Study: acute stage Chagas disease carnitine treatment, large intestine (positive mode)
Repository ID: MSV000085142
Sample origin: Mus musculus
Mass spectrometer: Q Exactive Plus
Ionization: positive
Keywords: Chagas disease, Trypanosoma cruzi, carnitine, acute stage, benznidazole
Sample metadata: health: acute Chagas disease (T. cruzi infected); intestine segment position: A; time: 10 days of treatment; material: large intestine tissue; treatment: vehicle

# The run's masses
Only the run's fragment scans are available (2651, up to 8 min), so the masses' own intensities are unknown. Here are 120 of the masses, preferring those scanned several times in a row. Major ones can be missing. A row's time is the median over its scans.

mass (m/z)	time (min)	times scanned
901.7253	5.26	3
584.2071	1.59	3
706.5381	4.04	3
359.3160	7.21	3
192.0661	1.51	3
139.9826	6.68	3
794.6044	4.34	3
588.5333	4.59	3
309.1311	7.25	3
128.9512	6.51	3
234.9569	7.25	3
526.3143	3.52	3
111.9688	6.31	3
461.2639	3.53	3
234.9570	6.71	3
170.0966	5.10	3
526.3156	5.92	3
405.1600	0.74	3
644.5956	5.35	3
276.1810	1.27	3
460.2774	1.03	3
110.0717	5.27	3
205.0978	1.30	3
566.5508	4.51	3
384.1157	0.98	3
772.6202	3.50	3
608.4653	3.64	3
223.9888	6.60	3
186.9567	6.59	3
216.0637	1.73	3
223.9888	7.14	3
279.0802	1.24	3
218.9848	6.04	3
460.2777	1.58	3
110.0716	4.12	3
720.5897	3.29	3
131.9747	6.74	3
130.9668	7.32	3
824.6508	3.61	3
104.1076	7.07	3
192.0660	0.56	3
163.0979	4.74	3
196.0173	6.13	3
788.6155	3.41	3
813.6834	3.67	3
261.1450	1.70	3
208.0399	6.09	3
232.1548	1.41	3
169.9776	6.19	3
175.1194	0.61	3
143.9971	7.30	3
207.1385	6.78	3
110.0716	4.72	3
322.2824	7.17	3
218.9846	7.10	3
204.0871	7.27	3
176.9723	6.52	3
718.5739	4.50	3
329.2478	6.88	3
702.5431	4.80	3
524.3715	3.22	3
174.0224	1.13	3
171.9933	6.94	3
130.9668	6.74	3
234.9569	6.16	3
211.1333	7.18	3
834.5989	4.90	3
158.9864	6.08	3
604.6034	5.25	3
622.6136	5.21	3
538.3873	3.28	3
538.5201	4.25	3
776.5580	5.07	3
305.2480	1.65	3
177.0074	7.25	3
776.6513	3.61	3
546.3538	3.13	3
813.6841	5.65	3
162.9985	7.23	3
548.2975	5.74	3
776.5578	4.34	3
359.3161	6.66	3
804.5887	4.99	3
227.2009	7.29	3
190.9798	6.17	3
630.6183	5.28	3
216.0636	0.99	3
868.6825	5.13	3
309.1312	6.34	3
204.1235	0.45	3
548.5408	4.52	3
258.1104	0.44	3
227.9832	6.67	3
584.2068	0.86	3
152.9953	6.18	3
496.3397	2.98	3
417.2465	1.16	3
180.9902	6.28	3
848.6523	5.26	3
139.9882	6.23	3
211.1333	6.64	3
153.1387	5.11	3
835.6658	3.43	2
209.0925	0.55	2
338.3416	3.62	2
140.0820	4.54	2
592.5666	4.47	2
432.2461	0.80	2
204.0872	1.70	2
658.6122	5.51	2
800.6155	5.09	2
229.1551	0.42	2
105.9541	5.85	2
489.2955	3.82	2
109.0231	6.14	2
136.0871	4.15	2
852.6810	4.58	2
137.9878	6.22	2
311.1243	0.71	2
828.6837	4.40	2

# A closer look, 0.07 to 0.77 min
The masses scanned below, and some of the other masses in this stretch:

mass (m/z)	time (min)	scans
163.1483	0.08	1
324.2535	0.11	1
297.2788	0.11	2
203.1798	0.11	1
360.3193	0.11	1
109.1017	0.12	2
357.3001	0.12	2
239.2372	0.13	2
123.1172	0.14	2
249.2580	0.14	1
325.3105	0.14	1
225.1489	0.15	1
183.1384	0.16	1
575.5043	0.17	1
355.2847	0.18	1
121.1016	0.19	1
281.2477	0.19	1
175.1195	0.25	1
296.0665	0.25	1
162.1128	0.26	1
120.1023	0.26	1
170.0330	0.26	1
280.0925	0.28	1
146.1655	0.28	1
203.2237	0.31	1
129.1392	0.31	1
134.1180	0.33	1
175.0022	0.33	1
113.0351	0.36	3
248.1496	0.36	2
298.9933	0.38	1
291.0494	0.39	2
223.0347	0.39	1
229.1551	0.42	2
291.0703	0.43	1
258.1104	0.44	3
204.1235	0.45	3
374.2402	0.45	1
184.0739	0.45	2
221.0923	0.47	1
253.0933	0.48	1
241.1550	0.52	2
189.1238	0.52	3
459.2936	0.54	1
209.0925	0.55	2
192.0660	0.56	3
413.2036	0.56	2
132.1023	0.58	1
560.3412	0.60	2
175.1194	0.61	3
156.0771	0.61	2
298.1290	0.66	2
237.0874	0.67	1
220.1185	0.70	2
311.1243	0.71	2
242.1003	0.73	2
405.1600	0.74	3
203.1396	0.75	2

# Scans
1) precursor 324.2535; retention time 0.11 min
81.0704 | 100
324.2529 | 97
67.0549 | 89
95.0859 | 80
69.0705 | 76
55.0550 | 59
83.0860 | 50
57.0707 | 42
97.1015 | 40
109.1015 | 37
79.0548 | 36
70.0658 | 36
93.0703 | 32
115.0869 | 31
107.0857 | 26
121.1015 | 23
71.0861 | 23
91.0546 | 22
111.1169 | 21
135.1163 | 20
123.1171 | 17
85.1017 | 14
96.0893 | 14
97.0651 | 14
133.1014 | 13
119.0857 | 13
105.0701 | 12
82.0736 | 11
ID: Composition C19H34NO3+; not identified further. Confidence 0.95.
Fragment ions:
55.0550: C4H7+
57.0707: C4H9+
67.0549: C5H7+
69.0705: C5H9+
70.0658: C4H8N+
71.0861: C5H11+
79.0548: C6H7+
81.0704: C6H9+
83.0860: C6H11+
85.1017: C6H13+
91.0546: C7H7+
93.0703: C7H9+
95.0859: C7H11+
97.0651: C6H9O+
97.1015: C7H13+
105.0701: C8H9+
107.0857: C8H11+
109.1015: C8H13+
111.1169: C8H15+
119.0857: C9H11+
121.1015: C9H13+
123.1171: C9H15+
133.1014: C10H13+
135.1163: C10H15+
324.2529: precursor

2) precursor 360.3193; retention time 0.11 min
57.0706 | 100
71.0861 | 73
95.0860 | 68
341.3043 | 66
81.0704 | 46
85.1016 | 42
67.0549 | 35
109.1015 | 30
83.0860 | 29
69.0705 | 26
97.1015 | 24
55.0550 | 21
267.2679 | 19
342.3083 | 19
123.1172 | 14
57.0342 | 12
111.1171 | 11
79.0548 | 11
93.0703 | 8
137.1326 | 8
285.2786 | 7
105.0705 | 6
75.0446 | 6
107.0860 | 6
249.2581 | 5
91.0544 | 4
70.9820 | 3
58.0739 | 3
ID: A weak lead: MG 18:0, C21H42O4, [M+H]+. The selected precursor is its M+1 isotope peak. Confidence 0.61.

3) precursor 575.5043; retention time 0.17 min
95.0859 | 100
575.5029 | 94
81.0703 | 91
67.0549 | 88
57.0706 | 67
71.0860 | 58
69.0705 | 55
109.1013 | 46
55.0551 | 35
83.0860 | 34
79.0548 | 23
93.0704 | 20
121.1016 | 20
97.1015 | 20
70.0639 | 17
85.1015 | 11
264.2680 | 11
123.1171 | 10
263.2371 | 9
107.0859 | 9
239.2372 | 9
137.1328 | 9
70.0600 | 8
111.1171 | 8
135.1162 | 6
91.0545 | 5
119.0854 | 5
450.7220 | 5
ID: Small ions: 137.1328 C10H17+, 123.1171 C9H15+, 121.1016 C9H13+, 111.1171 C8H15+, 109.1013 C8H13+, 107.0859 C8H11+, 97.1015 C7H13+, 95.0859 C7H11+, 93.0704 C7H9+, 85.1015 C6H13+, 83.0860 C6H11+, 81.0703 C6H9+, 79.0548 C6H7+, 71.0860 C5H11+, 69.0705 C5H9+, 67.0549 C5H7+, 57.0706 C4H9+, 55.0551 C4H7+.

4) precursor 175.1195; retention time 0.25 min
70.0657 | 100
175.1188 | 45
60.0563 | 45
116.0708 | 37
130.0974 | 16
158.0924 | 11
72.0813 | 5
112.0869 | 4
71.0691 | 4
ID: Level 2: Arginine | C6H14N4O2 | [M+H]+ | N=C(N)NCCCC(N)C(=O)O. (Organic acids and derivatives / Carboxylic acids and derivatives).
Fragment ions:
70.0657: C4H8N+
72.0813: C4H10N+
112.0869: C5H10N3+ (loss of CH5NO2)
116.0708: C5H10NO2+ (*CCCC(N)C(=O)O)
130.0974: C5H12N3O+ (loss of CH3NO)
158.0924: C6H12N3O2+ (loss of NH3)
175.1188: precursor

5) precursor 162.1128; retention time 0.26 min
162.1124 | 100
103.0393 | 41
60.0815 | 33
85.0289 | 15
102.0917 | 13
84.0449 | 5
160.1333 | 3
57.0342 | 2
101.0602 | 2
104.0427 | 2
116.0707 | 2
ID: Composition C7H16NO3+; not identified further. Confidence 1.00. Likely class: Organonitrogen compounds.
Fragment ions:
57.0342: C3H5O+
60.0815: C3H10N+
84.0449: C4H6NO+
85.0289: C4H5O2+
101.0602: C5H9O2+ (loss of C2H7NO)
102.0917: C5H12NO+ (loss of C2H4O2)
103.0393: C4H7O3+ (loss of C3H9N)
162.1124: precursor

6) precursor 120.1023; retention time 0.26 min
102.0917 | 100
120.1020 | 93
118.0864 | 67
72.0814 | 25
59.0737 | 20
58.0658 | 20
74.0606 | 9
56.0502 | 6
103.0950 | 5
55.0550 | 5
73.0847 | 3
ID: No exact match. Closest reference: Serine betaine, C[N+](C)(C)C(CO)C(=O)O ([M]+ 148.0968), shifted by -27.9949 (-CO). That gives C5H14NO2+. Treat the relationship as a lead only.
Fragment ions:
58.0658: C3H8N+ (loss of C2H6O2)
72.0814: C4H10N+ (loss of CH4O2)
102.0917: C5H12NO+ (loss of H2O)
120.1020: precursor

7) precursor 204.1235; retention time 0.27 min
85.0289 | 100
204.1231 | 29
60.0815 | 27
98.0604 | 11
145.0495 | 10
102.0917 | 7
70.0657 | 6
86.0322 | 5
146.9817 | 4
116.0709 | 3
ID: Formula C9H18NO4, ion [M]+. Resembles Acetylcarnitine (OC(=O)CC(C[N+](C)(C)C)OC(C)=O) but not peak for peak; possibly an isomer. Class: Lipids and lipid-like molecules / Fatty Acyls.
Fragment ions:
60.0815: C3H10N+
85.0289: C4H5O2+
145.0495: C6H9O4+ (loss of C3H9N)
204.1231: precursor

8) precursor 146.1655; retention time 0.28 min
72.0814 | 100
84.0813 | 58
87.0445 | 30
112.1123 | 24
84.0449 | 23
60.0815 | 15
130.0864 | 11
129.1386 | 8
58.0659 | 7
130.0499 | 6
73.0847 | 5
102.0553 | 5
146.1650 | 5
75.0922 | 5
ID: [M+H]+ of C7H19N3, probably spermidine, NCCCCNCCCN. Much of the strong signal is not assigned to this ion.

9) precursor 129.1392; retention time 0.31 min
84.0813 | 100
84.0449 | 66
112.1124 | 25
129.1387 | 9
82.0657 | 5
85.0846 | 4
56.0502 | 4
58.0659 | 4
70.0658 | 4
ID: Comes out with scan 8, and the two masses fit one molecule, C7H19N3, as [M+H]+ there and [M+H-NH3]+ here. So this ion is probably C7H17N2+.
Fragment ions:
56.0502: C3H6N+ (loss of C4H11N)
58.0659: C3H8N+ (loss of C4H9N)
70.0658: C4H8N+ (loss of C3H9N)
84.0813: C5H10N+ (loss of C2H7N)
112.1124: C7H14N+ (loss of NH3)
129.1387: precursor

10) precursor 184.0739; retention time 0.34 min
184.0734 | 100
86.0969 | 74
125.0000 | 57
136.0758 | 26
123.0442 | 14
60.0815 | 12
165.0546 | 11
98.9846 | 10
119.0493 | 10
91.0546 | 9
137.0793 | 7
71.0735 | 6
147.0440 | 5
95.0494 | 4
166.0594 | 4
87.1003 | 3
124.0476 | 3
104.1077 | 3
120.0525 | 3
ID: [M]+ of C5H15NO4P: Phosphocholine, C[N+](C)(C)CCOP(=O)([O-])O. Confidence 0.97. Likely class: Organonitrogen compounds.
Structure candidates for C5H14NO4P [M]+, most likely first:
Phosphocholine, C[N+](C)(C)CCOP(=O)([O-])O: 97%
not listed: 3%
Fragment ions:
60.0815: C3H10N+ protonated trimethylamine
86.0969: C5H12N+ (loss of H3PO4)
98.9846: H4O4P+ (loss of C5H11N)
104.1077: C5H14NO+ choline
125.0000: C2H6O4P+ (loss of C3H9N)
184.0734: precursor

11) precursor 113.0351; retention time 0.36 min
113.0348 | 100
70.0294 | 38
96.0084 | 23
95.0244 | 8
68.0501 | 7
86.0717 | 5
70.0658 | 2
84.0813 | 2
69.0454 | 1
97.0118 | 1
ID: Neutral formula C4H4N2O2 ([M+H]+); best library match Uracil, SMILES c1(=O)cc[nH]c(=O)[nH]1. Compound class: Organoheterocyclic compounds > Diazines.
Fragment ions:
69.0454: C3H5N2+ (loss of CO2)
70.0294: C3H4NO+ (loss of HNCO)
95.0244: C4H3N2O+ (loss of H2O)
96.0084: C4H2NO2+ (loss of NH3)
113.0348: precursor

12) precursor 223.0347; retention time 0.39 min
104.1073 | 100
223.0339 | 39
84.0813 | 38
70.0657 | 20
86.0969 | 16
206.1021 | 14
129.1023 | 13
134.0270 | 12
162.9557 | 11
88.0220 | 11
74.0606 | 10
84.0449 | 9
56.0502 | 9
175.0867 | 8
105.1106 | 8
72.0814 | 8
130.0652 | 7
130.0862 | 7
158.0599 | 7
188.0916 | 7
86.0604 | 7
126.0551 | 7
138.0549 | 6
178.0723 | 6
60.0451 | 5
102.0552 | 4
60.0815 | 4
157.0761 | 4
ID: Small ions: 84.0449 C4H6NO+, 60.0451 C2H6NO+, 56.0502 C3H6N+.

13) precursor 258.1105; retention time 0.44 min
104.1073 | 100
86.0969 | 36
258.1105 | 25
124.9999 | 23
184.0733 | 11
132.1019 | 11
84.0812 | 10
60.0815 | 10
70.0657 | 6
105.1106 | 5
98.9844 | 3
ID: Putatively Glycero-3-phosphocholine (C8H20NO6P, [M+H]+): C[N+](C)(C)CCOP(=O)([O-])OCC(O)CO. (Glycerophospholipids).
Fragment ions:
60.0815: C3H10N+
86.0969: C5H12N+
98.9844: H4O4P+
104.1073: C5H14NO+
124.9999: C2H6O4P+
184.0733: C5H15NO4P+ (loss of C3H6O2)
258.1105: precursor

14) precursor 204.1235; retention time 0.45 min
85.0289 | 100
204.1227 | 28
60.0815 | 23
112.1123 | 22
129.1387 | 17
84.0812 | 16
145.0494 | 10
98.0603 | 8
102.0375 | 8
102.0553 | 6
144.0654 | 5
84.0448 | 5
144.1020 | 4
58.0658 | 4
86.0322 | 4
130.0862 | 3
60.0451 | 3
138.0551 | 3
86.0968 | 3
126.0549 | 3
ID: Composition C9H18NO4+; not identified further. Confidence 1.00.
Fragment ions:
60.0815: C3H10N+
84.0448: C4H6NO+
84.0812: C5H10N+
85.0289: C4H5O2+
98.0603: C5H8NO+
102.0553: C4H8NO2+
112.1123: C7H14N+ (loss of C2H4O4)
144.0654: C6H10NO3+ (loss of C3H8O)
145.0494: C6H9O4+ (loss of C3H9N)
204.1227: precursor

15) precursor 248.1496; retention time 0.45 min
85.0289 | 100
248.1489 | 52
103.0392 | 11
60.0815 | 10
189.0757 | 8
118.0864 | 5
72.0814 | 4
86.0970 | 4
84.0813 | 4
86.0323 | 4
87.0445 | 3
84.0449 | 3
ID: C11H21NO5, seen as [M+H]+: CAR 4:0;O.
Fragment ions:
60.0815: C3H10N+
85.0289: C4H5O2+
103.0392: C4H7O3+
189.0757: C8H13O5+ (loss of C3H9N)
248.1489: precursor

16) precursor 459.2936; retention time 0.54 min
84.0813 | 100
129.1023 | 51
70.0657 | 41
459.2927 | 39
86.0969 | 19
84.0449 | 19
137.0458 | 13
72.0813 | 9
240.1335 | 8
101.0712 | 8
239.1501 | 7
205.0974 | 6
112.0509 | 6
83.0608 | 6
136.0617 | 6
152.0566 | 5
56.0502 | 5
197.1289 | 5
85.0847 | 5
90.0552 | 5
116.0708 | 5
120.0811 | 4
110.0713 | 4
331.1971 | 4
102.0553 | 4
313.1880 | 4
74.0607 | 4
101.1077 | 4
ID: C20H39N6O6+; most likely C20H38N6O6 as [M+H]+. No structure assigned. Confidence 0.97.
Structure candidates for C20H38N6O6 [M+H]+, most likely first:
CC(C)CC(NC(=O)C(CCC(N)=O)NC(=O)C(N)CCCCN)C(=O)NC(C)C(=O)O (in silico): 11%
CCC(C)C(NC(=O)C(CCC(N)=O)NC(=O)C(N)CCCCN)C(=O)NC(C)C(=O)O (in silico): 4%
not listed: 85%
Fragment ions:
56.0502: C3H6N+
70.0657: C4H8N+
72.0813: C4H10N+
83.0608: C4H7N2+
84.0449: C4H6NO+
84.0813: C5H10N+
86.0969: C5H12N+
90.0552: C3H8NO2+
101.0712: C4H9N2O+
110.0713: C5H8N3+
112.0509: C4H6N3O+
116.0708: C5H10NO2+
120.0811: C8H10N+
129.1023: C6H13N2O+
197.1289: C10H17N2O2+
205.0974: C11H13N2O2+
331.1971: C14H27N4O5+
459.2927: precursor

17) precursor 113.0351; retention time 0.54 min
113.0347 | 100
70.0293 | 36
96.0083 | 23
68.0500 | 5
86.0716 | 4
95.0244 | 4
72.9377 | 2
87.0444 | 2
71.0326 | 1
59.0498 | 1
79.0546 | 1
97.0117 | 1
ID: C4H5N2O2+; most likely C4H4N2O2 as [M+H]+. No structure assigned. Confidence 0.87.
Structure candidates for C4H4N2O2 [M+H]+, most likely first:
Uracil, O=c1cc[nH]c(=O)[nH]1: 11%
not listed: 89%
Fragment ions:
70.0293: C3H4NO+ (loss of HNCO)
95.0244: C4H3N2O+ (loss of H2O)
96.0083: C4H2NO2+ (loss of NH3)
113.0347: precursor

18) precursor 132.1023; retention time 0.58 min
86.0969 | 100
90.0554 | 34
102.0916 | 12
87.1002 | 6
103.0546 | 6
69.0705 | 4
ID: Composition C6H14NO2+; not identified further. Confidence 1.00. Likely class: Carboxylic acids and derivatives. Possibly formed in the source.
Fragment ions:
86.0969: C5H12N+ (loss of CH2O2)
90.0554: C3H8NO2+ (loss of C3H6)
102.0916: C5H12NO+ (loss of CH2O)

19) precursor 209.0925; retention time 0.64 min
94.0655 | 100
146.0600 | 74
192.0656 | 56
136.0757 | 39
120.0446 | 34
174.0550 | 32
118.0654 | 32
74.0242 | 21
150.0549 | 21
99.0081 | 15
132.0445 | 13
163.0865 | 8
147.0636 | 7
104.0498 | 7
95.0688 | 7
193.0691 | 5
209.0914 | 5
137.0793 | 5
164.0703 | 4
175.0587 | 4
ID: Kynurenine, C10H12N2O3, [M+H]+, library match (level 2). SMILES C(=O)(O)C(N)CC(=O)c1ccccc1N. Belongs to Organooxygen compounds.
Fragment ions:
74.0242: C2H4NO2+
94.0655: C6H8N+ (*c1ccccc1N)
99.0081: C4H3O3+
104.0498: C7H6N+
118.0654: C8H8N+ (loss of C2H5NO3)
120.0446: C7H6NO+ (*C(=O)c1ccccc1N)
132.0445: C8H6NO+ (loss of C2H7NO2)
136.0757: C8H10NO+ (*CC(=O)c1ccccc1N)
146.0600: C9H8NO+ (loss of CH5NO2)
150.0549: C8H8NO2+ (loss of C2H5NO)
163.0865: C9H11N2O+ (loss of CH2O2)
164.0703: C9H10NO2+ (loss of CH3NO)
174.0550: C10H8NO2+ (loss of H2O + NH3)
192.0656: C10H10NO3+ (loss of NH3)
209.0914: precursor

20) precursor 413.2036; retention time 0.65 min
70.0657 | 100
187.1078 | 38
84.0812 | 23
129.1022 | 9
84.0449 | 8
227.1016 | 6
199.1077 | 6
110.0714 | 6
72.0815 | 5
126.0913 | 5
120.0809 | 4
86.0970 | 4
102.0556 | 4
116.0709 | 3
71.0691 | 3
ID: C18H29N4O7+; most likely C18H28N4O7 as [M+H]+. No structure assigned. Confidence 0.98. Likely class: Polypeptides.
Structure candidates for C18H28N4O7 [M+H]+, most likely first:
CC(NC(=O)C1CCCN1C(=O)C(CCC(=O)O)NC(=O)C1CCCN1)C(=O)O (in silico): 20%
not listed: 80%
Fragment ions:
70.0657: C4H8N+
72.0815: C4H10N+
84.0449: C4H6NO+
84.0812: C5H10N+
86.0970: C5H12N+
110.0714: C5H8N3+
120.0809: C8H10N+
126.0913: C7H12NO+
129.1022: C6H13N2O+
187.1078: C8H15N2O3+
199.1077: C9H15N2O3+

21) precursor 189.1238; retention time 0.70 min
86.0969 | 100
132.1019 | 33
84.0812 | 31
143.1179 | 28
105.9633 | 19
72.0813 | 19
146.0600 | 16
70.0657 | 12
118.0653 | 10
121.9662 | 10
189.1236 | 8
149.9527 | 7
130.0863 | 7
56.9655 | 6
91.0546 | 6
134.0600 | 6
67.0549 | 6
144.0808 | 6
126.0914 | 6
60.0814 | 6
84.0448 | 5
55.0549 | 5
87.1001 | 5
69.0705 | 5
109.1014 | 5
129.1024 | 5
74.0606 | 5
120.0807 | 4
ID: Level 3: C8H16N2O3 | [M+H]+ | Gly-Ile or isomer | CCC(C)C(NC(=O)CN)C(=O)O. Class: Organic acids and derivatives > Carboxylic acids and derivatives.
Fragment ions:
55.0549: C4H7+
69.0705: C5H9+
70.0657: C4H8N+
72.0813: C4H10N+
74.0606: C3H8NO+
84.0448: C4H6NO+
84.0812: C5H10N+
86.0969: C5H12N+
126.0914: C7H12NO+ (loss of CH5NO2)
129.1024: C6H13N2O+ (loss of C2H4O2)
130.0863: C6H12NO2+ (loss of C2H5NO)
132.1019: C6H14NO2+ (loss of C2H3NO)
143.1179: C7H15N2O+ (loss of CH2O2)
189.1236: precursor

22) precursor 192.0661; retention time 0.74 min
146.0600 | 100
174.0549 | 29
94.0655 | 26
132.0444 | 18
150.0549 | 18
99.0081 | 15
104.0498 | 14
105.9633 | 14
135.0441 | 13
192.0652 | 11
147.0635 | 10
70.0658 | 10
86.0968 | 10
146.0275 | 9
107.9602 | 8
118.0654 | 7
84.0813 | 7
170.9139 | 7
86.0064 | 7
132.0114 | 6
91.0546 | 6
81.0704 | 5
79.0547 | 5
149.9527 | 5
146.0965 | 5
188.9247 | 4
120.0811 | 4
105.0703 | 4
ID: Comes out with scan 19, and together they fit one molecule, C10H12N2O3, as [M+H]+ there and [M+H-NH3]+ here. The ion is then C10H10NO3+.
Fragment ions:
79.0547: C6H7+
91.0546: C7H7+
94.0655: C6H8N+ (loss of C4H2O3)
99.0081: C4H3O3+ (loss of C6H7N)
104.0498: C7H6N+ (loss of C3H4O3)
105.0703: C8H9+ (loss of C2HNO3)
118.0654: C8H8N+ (loss of C2H2O3)
120.0811: C8H10N+ (loss of C2O3)
132.0444: C8H6NO+ (loss of C2H4O2)
135.0441: C8H7O2+ (loss of C2H3NO)
146.0600: C9H8NO+ (loss of CH2O2)
150.0549: C8H8NO2+ (loss of C2H2O)
174.0549: C10H8NO2+ (loss of H2O)
192.0652: precursor

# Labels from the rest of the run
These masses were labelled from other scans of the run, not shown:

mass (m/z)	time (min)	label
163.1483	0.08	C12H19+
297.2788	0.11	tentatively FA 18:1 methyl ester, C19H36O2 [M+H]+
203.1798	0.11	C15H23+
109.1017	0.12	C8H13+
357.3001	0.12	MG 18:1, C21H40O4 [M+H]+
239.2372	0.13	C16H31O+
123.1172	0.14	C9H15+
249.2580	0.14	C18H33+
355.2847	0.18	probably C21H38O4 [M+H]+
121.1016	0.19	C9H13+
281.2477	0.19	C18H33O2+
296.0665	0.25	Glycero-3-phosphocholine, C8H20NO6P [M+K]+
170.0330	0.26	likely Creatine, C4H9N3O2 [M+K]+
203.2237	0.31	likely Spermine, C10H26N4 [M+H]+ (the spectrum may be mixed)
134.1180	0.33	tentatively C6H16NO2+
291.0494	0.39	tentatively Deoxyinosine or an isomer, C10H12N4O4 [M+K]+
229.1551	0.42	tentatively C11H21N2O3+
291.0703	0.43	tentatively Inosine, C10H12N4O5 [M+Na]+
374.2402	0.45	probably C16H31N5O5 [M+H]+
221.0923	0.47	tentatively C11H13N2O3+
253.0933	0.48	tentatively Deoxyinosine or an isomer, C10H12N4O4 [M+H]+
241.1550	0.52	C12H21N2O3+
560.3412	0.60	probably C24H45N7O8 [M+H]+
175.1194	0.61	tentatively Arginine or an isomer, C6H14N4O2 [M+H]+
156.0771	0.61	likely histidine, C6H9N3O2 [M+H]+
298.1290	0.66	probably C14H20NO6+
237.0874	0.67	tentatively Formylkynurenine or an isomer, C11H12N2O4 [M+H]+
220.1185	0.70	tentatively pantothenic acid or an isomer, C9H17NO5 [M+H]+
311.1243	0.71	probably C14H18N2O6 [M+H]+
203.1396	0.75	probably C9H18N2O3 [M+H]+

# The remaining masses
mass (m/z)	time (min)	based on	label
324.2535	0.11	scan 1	C19H34NO3+
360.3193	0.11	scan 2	perhaps an isotope peak of C21H43O4+
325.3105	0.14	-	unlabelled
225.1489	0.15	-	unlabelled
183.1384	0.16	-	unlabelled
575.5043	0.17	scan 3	unlabelled
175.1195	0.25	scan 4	putatively Arginine, C6H14N4O2 [M+H]+
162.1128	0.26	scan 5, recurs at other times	C7H16NO3+ (perhaps background, or a peak's tail)
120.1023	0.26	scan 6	C5H14NO2+
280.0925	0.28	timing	probably [M+Na]+ of the molecule that gives 296.0665 (Glycero-3-phosphocholine)
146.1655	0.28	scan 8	likely spermidine, C7H19N3 [M+H]+ (the spectrum may be mixed)
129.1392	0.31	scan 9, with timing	probably [M+H-NH3]+ of the molecule that gives 146.1655 (likely spermidine)
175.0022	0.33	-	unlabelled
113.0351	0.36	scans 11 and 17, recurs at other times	putatively Uracil, C4H4N2O2 [M+H]+ (perhaps background, or a peak's tail)
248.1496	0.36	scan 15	putatively CAR 4:0;O, C11H21NO5 [M+H]+
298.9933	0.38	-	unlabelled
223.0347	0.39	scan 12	unlabelled
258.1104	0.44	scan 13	putatively Glycero-3-phosphocholine, C8H20NO6P [M+H]+
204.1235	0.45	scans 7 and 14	tentatively Acetylcarnitine or an isomer, C9H18NO4 [M]+
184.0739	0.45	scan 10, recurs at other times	Phosphocholine, C5H15NO4P [M]+ (perhaps background, or a peak's tail)
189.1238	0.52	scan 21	tentatively Gly-Ile or an isomer, C8H16N2O3 [M+H]+
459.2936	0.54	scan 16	probably C20H38N6O6 [M+H]+
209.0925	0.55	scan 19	putatively Kynurenine, C10H12N2O3 [M+H]+
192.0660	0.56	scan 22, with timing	probably [M+H-NH3]+ of the molecule that gives 209.0925 (putatively Kynurenine)
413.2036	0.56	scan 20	probably C18H28N4O7 [M+H]+
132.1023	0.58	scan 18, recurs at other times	C6H14NO2+ (perhaps background, or a peak's tail)
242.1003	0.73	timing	probably [M+Na]+ of the molecule that gives 220.1185 (tentatively pantothenic acid or an isomer)
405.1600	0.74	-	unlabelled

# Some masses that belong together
- At 0.25 min, 2 masses probably come from one molecule, Glycero-3-phosphocholine (C8H20NO6P): 296.0665 [M+K]+ and 280.0925 [M+Na]+.
- At 0.28 min, 2 masses probably come from one molecule, likely spermidine (C7H19N3): 146.1655 [M+H]+ and 129.1392 [M+H-NH3]+.
- At 0.55 min, 2 masses probably come from one molecule, putatively Kynurenine (C10H12N2O3): 209.0925 [M+H]+ and 192.0660 [M+H-NH3]+.
- At 0.70 min, 2 masses probably come from one molecule, tentatively pantothenic acid or an isomer (C9H17NO5): 220.1185 [M+H]+ and 242.1003 [M+Na]+.